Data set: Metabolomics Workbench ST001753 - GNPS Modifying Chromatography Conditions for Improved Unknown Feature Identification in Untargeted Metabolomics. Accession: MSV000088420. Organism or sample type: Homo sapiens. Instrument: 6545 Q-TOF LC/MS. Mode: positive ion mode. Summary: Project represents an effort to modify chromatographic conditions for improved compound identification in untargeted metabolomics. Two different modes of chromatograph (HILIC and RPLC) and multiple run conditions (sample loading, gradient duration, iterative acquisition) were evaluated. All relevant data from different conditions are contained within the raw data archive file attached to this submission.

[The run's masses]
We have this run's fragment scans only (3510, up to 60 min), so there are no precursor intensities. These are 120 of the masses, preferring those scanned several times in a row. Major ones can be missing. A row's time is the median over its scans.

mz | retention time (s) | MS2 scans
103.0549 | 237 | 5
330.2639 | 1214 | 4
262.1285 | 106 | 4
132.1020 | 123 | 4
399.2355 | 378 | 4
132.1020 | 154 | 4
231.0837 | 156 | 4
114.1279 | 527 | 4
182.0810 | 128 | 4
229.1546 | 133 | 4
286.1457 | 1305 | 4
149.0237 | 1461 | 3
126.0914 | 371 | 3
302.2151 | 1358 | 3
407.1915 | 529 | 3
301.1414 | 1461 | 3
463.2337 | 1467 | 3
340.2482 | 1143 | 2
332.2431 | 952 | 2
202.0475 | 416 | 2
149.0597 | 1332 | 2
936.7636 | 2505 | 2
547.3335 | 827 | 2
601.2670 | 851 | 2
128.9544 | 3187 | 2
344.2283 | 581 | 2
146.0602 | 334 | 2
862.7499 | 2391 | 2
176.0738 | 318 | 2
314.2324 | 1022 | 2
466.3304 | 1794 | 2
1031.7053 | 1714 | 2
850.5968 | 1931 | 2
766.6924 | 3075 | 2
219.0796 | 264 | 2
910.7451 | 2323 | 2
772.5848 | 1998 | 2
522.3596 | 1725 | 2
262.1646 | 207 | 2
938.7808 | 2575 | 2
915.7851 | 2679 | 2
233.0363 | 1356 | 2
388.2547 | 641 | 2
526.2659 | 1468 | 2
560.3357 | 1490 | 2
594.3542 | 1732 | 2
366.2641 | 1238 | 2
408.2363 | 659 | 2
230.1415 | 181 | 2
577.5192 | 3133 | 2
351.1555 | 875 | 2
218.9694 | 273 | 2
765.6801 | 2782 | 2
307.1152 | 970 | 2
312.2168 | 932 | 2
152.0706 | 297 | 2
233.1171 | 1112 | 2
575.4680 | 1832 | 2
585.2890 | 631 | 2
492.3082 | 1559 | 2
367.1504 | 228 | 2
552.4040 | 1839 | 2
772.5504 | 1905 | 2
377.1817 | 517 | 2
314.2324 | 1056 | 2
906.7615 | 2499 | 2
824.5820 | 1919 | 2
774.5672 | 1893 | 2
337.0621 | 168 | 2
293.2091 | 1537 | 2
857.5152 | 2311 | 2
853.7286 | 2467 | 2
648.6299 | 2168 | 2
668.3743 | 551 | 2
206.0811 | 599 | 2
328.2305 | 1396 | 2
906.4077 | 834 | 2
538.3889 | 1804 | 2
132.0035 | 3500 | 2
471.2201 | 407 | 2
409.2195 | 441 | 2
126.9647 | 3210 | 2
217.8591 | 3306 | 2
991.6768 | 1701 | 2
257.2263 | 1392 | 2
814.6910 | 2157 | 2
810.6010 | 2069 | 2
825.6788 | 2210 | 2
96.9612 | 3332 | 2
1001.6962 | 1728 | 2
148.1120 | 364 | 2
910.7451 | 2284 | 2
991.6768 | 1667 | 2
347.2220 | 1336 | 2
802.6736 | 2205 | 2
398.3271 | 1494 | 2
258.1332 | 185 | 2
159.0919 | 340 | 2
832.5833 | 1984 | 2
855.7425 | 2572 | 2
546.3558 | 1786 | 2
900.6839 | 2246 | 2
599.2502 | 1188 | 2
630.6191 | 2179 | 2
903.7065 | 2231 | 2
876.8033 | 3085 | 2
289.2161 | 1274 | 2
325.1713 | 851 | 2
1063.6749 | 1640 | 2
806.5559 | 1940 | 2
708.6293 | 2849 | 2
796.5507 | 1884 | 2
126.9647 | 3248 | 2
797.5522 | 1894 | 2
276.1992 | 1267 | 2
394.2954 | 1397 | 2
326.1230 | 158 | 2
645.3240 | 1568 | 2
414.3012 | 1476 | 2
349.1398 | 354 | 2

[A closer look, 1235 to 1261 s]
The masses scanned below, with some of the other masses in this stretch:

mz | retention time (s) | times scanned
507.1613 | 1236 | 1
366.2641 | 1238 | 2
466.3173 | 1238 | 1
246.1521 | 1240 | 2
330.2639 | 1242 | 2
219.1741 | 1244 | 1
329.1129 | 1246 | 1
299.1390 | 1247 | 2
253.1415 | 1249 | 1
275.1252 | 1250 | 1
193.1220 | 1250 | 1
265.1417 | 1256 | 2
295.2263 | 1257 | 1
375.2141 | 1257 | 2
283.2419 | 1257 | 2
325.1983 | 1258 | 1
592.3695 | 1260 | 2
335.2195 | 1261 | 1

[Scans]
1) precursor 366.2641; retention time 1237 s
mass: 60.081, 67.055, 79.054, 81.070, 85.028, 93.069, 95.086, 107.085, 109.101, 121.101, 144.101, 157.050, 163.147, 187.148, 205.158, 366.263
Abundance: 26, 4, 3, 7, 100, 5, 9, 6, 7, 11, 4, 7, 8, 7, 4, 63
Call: acylcarnitine; CAR 14:3; C21H35NO4; [M+H]+.
Fragment ions: 60.081: C3H10N+; 67.055: C5H7+; 81.070: C6H9+; 85.028: C4H5O2+; 93.069: C7H9+; 95.086: C7H11+; 107.085: C8H11+; 109.101: C8H13+; 121.101: C9H13+; 144.101: C7H14NO2+; 157.050: C7H9O4+; 163.147: C12H19+; 187.148: C14H19+; 205.158: C14H21O+; 366.263: C21H36NO4+ (precursor)

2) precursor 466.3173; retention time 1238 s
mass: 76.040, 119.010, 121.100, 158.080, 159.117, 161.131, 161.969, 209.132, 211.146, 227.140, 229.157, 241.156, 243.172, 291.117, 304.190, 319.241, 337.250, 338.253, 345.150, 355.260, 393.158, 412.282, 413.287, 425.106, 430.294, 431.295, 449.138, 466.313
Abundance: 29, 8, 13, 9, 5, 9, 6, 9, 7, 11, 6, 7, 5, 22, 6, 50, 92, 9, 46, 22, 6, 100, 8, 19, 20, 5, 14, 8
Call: C26H44NO6+; most likely C26H43NO6 as [M+H]+. No structure assigned. Likely class: Steroids and steroid derivatives.
Candidates for C26H43NO6 [M+H]+, with the chance of each: CC(CCC(=O)NCC(=O)O)C1CCC2C3(O)CCC4CC(O)CCC4(C)C3CC(O)C12C: 0.08; glycocholic acid, CC(CCC(=O)NCC(=O)O)C1CCC2C3C(O)CC4CC(O)CCC4(C)C3CC(O)C12C: 0.06; glycohyocholic acid, CC(CCC(=O)NCC(=O)O)C1CCC2C3C(O)C(O)C4CC(O)CCC4(C)C3CCC12C: 0.04; other: 0.82
Fragment ions: 76.040: C2H6NO2+; 121.100: C9H13+; 158.080: C7H12NO3+; 159.117: C12H15+; 161.131: C12H17+; 209.132: C16H17+; 211.146: C16H19+; 229.157: C16H21O+; 304.190: C18H26NO3+; 319.241: C24H31+; 337.250: C24H33O+; 412.282: C26H38NO3+; 430.294: C26H40NO4+; 466.313: C26H44NO6+ (precursor)

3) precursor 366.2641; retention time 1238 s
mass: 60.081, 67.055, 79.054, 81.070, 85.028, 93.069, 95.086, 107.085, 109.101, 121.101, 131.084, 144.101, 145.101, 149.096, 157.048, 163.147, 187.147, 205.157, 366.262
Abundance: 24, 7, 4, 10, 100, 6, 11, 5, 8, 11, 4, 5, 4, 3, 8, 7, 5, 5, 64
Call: CAR 14:3, C21H35NO4, [M+H]+; acylcarnitine by its class-specific fragments.
Fragment ions: 60.081: C3H10N+; 67.055: C5H7+; 79.054: C6H7+; 81.070: C6H9+; 85.028: C4H5O2+; 93.069: C7H9+; 95.086: C7H11+; 107.085: C8H11+; 109.101: C8H13+; 121.101: C9H13+; 144.101: C7H14NO2+; 145.101: C11H13+; 157.048: C7H9O4+; 163.147: C12H19+; 187.147: C14H19+; 205.157: C14H21O+; 366.262: C21H36NO4+ (precursor)

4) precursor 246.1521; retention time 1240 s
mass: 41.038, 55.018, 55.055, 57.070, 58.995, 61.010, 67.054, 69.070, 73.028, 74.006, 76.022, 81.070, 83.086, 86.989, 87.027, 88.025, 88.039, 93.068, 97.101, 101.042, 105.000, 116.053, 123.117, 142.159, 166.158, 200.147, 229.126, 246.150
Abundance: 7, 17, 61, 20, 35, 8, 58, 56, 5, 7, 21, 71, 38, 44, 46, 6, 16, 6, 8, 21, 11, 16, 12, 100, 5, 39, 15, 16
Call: Tentatively 2-octyl-1,3-thiazolidine-4-carboxylic acid, CCCCCCCCC1NC(C(=O)O)CS1 (C12H23NO2S, [M+H]+). Likely class: Carboxylic acids and derivatives.
Candidates for C12H23NO2S [M+H]+, with the chance of each: 2-octyl-1,3-thiazolidine-4-carboxylic acid, CCCCCCCCC1NC(C(=O)O)CS1: 0.69; other: 0.31
Fragment ions: 41.038: C3H5+; 55.018: C3H3O+; 55.055: C4H7+; 57.070: C4H9+; 58.995: C2H3S+; 61.010: C2H5S+; 67.054: C5H7+; 69.070: C5H9+; 73.028: C3H5O2+; 74.006: C2H4NS+; 76.022: C2H6NS+; 81.070: C6H9+; 83.086: C6H11+; 86.989: C3H3OS+; 87.027: C4H7S+; 88.039: C3H6NO2+; 97.101: C7H13+; 101.042: C5H9S+; 105.000: C3H5O2S+; 116.053: C5H10NS+; 123.117: C9H15+; 142.159: C9H20N+; 166.158: C11H20N+; 200.147: C11H22NS+; 229.126: C12H21O2S+; 246.150: C12H24NO2S+ (precursor)

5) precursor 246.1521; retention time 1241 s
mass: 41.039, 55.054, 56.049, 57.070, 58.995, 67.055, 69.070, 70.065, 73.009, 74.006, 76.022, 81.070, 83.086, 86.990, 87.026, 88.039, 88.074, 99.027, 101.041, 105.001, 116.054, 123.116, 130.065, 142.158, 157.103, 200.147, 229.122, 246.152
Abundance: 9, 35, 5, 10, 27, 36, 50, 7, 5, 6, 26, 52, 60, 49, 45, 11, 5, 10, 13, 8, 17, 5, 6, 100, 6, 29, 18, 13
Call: Tentatively 2-octyl-1,3-thiazolidine-4-carboxylic acid, CCCCCCCCC1NC(C(=O)O)CS1 (C12H23NO2S, [M+H]+). Likely class: Carboxylic acids and derivatives.
Candidates for C12H23NO2S [M+H]+, with the chance of each: 2-octyl-1,3-thiazolidine-4-carboxylic acid, CCCCCCCCC1NC(C(=O)O)CS1: 0.69; other: 0.31
Fragment ions: 41.039: C3H5+; 55.054: C4H7+; 56.049: C3H6N+; 57.070: C4H9+; 58.995: C2H3S+; 67.055: C5H7+; 69.070: C5H9+; 70.065: C4H8N+; 74.006: C2H4NS+; 76.022: C2H6NS+; 81.070: C6H9+; 83.086: C6H11+; 86.990: C3H3OS+; 87.026: C4H7S+; 88.039: C3H6NO2+; 101.041: C5H9S+; 105.001: C3H5O2S+; 123.116: C9H15+; 142.158: C9H20N+; 157.103: C9H17S+; 200.147: C11H22NS+; 246.152: C12H24NO2S+ (precursor)

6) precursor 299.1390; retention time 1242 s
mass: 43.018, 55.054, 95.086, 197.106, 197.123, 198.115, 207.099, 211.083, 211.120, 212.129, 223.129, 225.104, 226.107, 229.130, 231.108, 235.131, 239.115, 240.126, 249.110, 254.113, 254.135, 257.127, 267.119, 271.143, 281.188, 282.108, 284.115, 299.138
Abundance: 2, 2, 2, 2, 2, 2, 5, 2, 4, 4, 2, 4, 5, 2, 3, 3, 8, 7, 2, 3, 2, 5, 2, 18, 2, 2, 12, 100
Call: C17H19N2O3+; most likely C17H18N2O3 as [M+H]+. No structure assigned.

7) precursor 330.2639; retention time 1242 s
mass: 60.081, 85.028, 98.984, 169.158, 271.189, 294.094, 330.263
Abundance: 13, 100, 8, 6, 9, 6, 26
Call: Level 3: CAR 11:0 | C18H35NO4 | [M+H]+.
Fragment ions: 60.081: C3H10N+; 85.028: C4H5O2+; 169.158: C11H21O+; 271.189: C15H27O4+; 330.263: C18H36NO4+ (precursor)

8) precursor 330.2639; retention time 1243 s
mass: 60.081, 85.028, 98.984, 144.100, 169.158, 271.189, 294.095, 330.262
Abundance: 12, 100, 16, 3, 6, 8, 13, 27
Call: acylcarnitine; CAR 11:0; C18H35NO4; [M+H]+. Branching and the place of the chain on the backbone are not determined.
Fragment ions: 60.081: C3H10N+; 85.028: C4H5O2+; 169.158: C11H21O+; 271.189: C15H27O4+; 330.262: C18H36NO4+ (precursor)

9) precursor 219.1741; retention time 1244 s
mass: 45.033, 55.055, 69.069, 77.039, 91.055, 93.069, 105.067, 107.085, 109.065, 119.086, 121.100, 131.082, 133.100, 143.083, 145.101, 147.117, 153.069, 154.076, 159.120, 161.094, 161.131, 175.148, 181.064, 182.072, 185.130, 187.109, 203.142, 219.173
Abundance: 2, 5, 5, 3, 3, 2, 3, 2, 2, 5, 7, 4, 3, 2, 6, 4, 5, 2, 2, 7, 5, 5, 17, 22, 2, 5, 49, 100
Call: The ion is C15H23O+.
Fragment ions: 55.055: C4H7+; 69.069: C5H9+; 77.039: C6H5+; 91.055: C7H7+; 93.069: C7H9+; 107.085: C8H11+; 109.065: C7H9O+; 119.086: C9H11+; 133.100: C10H13+; 145.101: C11H13+; 147.117: C11H15+; 161.131: C12H17+; 175.148: C13H19+; 203.142: C14H19O+; 219.173: C15H23O+ (precursor)

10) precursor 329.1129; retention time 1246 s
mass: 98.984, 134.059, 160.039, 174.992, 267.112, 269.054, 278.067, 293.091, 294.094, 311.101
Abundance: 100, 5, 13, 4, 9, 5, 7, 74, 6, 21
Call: Precursor loses H2O to 311.101, 2 H2O to 293.091. Formula: undetermined. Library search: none.

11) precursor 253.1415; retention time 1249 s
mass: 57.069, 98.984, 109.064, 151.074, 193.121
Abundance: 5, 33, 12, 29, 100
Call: Best ion formula, uncertain: C14H21O4+.
Fragment ions: 57.069: C4H9+; 109.064: C7H9O+; 151.074: C9H11O2+; 193.121: C12H17O2+

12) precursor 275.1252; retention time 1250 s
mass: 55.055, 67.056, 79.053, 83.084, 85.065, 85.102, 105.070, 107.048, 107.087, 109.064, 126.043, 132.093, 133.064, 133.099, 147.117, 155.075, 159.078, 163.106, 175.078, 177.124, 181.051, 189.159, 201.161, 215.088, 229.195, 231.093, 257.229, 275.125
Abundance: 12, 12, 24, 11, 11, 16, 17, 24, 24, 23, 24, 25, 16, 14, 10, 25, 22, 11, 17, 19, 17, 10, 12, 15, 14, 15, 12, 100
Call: Best ion formula, uncertain: C14H20NaO4+. Another ion of the same compound would help confirm this.

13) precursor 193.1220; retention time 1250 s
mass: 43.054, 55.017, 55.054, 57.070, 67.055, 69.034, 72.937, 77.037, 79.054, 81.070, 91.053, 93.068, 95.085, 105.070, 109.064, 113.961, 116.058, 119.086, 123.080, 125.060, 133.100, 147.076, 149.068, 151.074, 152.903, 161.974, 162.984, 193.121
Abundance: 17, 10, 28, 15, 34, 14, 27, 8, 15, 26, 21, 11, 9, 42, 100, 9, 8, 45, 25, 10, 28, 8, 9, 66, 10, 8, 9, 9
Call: The ion is C12H17O2+.
Fragment ions: 43.054: C3H7+; 55.017: C3H3O+; 55.054: C4H7+; 57.070: C4H9+; 67.055: C5H7+; 69.034: C4H5O+; 77.037: C6H5+; 79.054: C6H7+; 81.070: C6H9+; 91.053: C7H7+; 95.085: C7H11+; 105.070: C8H9+; 109.064: C7H9O+; 123.080: C8H11O+; 125.060: C7H9O2+; 133.100: C10H13+; 151.074: C9H11O2+; 193.121: C12H17O2+ (precursor)

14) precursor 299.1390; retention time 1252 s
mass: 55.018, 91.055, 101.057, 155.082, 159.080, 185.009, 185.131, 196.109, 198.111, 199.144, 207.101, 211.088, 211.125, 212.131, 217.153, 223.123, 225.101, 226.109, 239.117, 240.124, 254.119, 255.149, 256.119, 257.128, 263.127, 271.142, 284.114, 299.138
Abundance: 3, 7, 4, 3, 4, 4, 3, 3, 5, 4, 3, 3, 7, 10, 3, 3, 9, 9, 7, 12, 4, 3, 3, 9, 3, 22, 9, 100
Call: C17H19N2O3+; most likely C17H18N2O3 as [M+H]+. No structure assigned.
Fragment ions: 55.018: C3H3O+; 91.055: C7H7+; 155.082: C7H11N2O2+; 159.080: C11H11O+; 185.131: C14H17+; 196.109: C11H16O3+•; 207.101: C12H15O3+; 212.131: C14H16N2+•; 223.123: C15H15N2+; 225.101: C14H13N2O+; 226.109: C14H14N2O+•; 239.117: C15H15N2O+; 240.124: C15H16N2O+•; 255.149: C16H19N2O+; 256.119: C15H16N2O2+•; 257.128: C15H17N2O2+; 271.142: C16H19N2O2+; 284.114: C16H16N2O3+•; 299.138: C17H19N2O3+ (precursor)

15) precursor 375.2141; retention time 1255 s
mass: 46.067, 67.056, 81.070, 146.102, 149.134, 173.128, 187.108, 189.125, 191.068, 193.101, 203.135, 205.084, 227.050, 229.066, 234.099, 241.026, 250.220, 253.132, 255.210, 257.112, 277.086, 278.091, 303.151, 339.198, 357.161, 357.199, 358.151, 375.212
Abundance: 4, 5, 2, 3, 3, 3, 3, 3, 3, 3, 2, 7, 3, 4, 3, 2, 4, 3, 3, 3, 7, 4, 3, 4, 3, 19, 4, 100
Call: By mass alone: 81.070 C6H9+. Formula: undetermined. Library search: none.

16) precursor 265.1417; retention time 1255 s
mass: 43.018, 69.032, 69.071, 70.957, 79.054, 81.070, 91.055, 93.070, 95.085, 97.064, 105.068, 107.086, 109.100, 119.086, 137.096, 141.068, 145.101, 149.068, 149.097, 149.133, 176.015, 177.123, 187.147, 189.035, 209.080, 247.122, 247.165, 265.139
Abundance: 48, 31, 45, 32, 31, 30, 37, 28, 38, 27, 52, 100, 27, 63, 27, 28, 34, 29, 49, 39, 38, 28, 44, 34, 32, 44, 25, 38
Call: By mass alone: 145.101 C11H13+, 137.096 C9H13O+, 119.086 C9H11+, 109.100 C8H13+, 107.086 C8H11+, 95.085 C7H11+, 93.070 C7H9+, 81.070 C6H9+, 79.054 C6H7+, 69.071 C5H9+, 43.018 C2H3O+. Formula: undetermined. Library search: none.

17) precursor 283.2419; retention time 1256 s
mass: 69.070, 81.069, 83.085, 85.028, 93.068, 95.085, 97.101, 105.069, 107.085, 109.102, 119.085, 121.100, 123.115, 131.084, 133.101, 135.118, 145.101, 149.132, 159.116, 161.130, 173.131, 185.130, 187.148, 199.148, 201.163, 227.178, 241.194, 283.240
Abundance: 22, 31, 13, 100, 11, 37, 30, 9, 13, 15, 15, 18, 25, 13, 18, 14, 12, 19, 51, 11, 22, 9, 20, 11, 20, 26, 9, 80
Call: The ion is C21H31+.
Candidates for C21H34O2 [M+H-2H2O]+, with the chance of each: C=CC1CCC2C3C(O)CC4CC(O)CCC4(C)C3CCC12C: 0.15; C=CC1CCC2C3CCC4CC(O)CCC4(C)C3CC(O)C12C: 0.09; other: 0.76
Fragment ions: 69.070: C5H9+; 81.069: C6H9+; 83.085: C6H11+; 95.085: C7H11+; 97.101: C7H13+; 105.069: C8H9+; 107.085: C8H11+; 109.102: C8H13+; 119.085: C9H11+; 121.100: C9H13+; 131.084: C10H11+; 133.101: C10H13+; 135.118: C10H15+; 145.101: C11H13+; 149.132: C11H17+; 159.116: C12H15+; 173.131: C13H17+; 187.148: C14H19+; 199.148: C15H19+; 201.163: C15H21+; 227.178: C17H23+; 241.194: C18H25+; 283.240: C21H31+ (precursor)

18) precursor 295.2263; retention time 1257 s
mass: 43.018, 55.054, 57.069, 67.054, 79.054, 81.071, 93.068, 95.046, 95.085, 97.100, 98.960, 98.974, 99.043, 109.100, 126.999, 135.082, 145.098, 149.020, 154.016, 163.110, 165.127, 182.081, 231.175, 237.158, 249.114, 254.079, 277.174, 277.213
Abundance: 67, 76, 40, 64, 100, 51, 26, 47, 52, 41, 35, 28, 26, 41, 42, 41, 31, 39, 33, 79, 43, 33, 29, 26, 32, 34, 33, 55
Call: The ion is C18H31O3+.

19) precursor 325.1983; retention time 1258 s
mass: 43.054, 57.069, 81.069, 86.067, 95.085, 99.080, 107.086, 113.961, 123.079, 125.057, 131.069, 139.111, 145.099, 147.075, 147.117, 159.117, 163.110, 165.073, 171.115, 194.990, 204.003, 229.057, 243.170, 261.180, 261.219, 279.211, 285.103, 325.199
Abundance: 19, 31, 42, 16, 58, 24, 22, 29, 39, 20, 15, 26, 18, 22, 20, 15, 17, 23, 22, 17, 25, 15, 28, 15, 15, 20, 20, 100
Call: Precursor loses CH2O2 + H2O to 261.180. By mass alone: 159.117 C12H15+, 147.117 C11H15+, 95.085 C7H11+, 81.069 C6H9+, 43.054 C3H7+. Formula: undetermined. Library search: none.

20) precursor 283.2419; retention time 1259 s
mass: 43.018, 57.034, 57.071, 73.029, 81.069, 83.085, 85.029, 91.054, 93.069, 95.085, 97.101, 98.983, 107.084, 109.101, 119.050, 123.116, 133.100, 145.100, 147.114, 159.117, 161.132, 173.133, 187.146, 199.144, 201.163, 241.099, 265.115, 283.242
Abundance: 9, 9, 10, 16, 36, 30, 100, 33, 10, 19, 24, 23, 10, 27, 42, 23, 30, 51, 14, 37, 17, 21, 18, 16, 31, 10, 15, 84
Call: The ion is C21H31+. A better scan would help confirm this.
Candidates for C21H34O2 [M+H-2H2O]+, with the chance of each: C=CC1CCC2C3C(O)CC4CC(O)CCC4(C)C3CCC12C: 0.13; C=CC1CCC2C3CCC4CC(O)CCC4(C)C3CC(O)C12C: 0.07; other: 0.80
Fragment ions: 57.071: C4H9+; 81.069: C6H9+; 83.085: C6H11+; 91.054: C7H7+; 93.069: C7H9+; 95.085: C7H11+; 97.101: C7H13+; 109.101: C8H13+; 123.116: C9H15+; 133.100: C10H13+; 145.100: C11H13+; 159.117: C12H15+; 161.132: C12H17+; 173.133: C13H17+; 201.163: C15H21+; 283.242: C21H31+ (precursor)

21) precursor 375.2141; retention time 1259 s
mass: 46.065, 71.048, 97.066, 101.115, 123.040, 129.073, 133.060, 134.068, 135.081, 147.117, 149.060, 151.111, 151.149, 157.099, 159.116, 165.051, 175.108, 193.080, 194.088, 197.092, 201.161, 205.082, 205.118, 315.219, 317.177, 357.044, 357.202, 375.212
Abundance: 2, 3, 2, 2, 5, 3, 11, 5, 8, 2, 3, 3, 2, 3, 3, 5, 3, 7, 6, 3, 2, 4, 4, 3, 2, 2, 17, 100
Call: Precursor loses H2O to 357.202. By mass alone: 151.149 C11H19+, 147.117 C11H15+, 135.081 C9H11O+, 46.065 C2H8N+. Formula candidates: C17H31N2O7+ 0.20. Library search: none.

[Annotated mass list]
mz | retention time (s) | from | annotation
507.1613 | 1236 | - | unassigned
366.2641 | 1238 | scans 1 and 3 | CAR 14:3, C21H35NO4 [M+H]+
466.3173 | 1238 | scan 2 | probably C26H43NO6 [M+H]+
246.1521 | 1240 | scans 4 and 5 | tentatively 2-octyl-1,3-thiazolidine-4-carboxylic acid, C12H23NO2S [M+H]+
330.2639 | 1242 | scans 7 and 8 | CAR 11:0, C18H35NO4 [M+H]+
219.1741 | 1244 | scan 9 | C15H23O+
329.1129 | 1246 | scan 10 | unassigned
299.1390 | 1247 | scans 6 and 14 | probably C17H18N2O3 [M+H]+
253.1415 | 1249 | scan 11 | tentatively C14H21O4+
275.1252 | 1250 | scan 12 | tentatively C14H20NaO4+
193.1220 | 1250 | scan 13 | C12H17O2+
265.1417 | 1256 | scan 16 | unassigned
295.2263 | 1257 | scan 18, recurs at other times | probably C18H31O3+ (perhaps background, or a peak's tail)
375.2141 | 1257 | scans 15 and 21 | unassigned
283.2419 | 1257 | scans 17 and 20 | C21H31+
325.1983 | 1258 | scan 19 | unassigned
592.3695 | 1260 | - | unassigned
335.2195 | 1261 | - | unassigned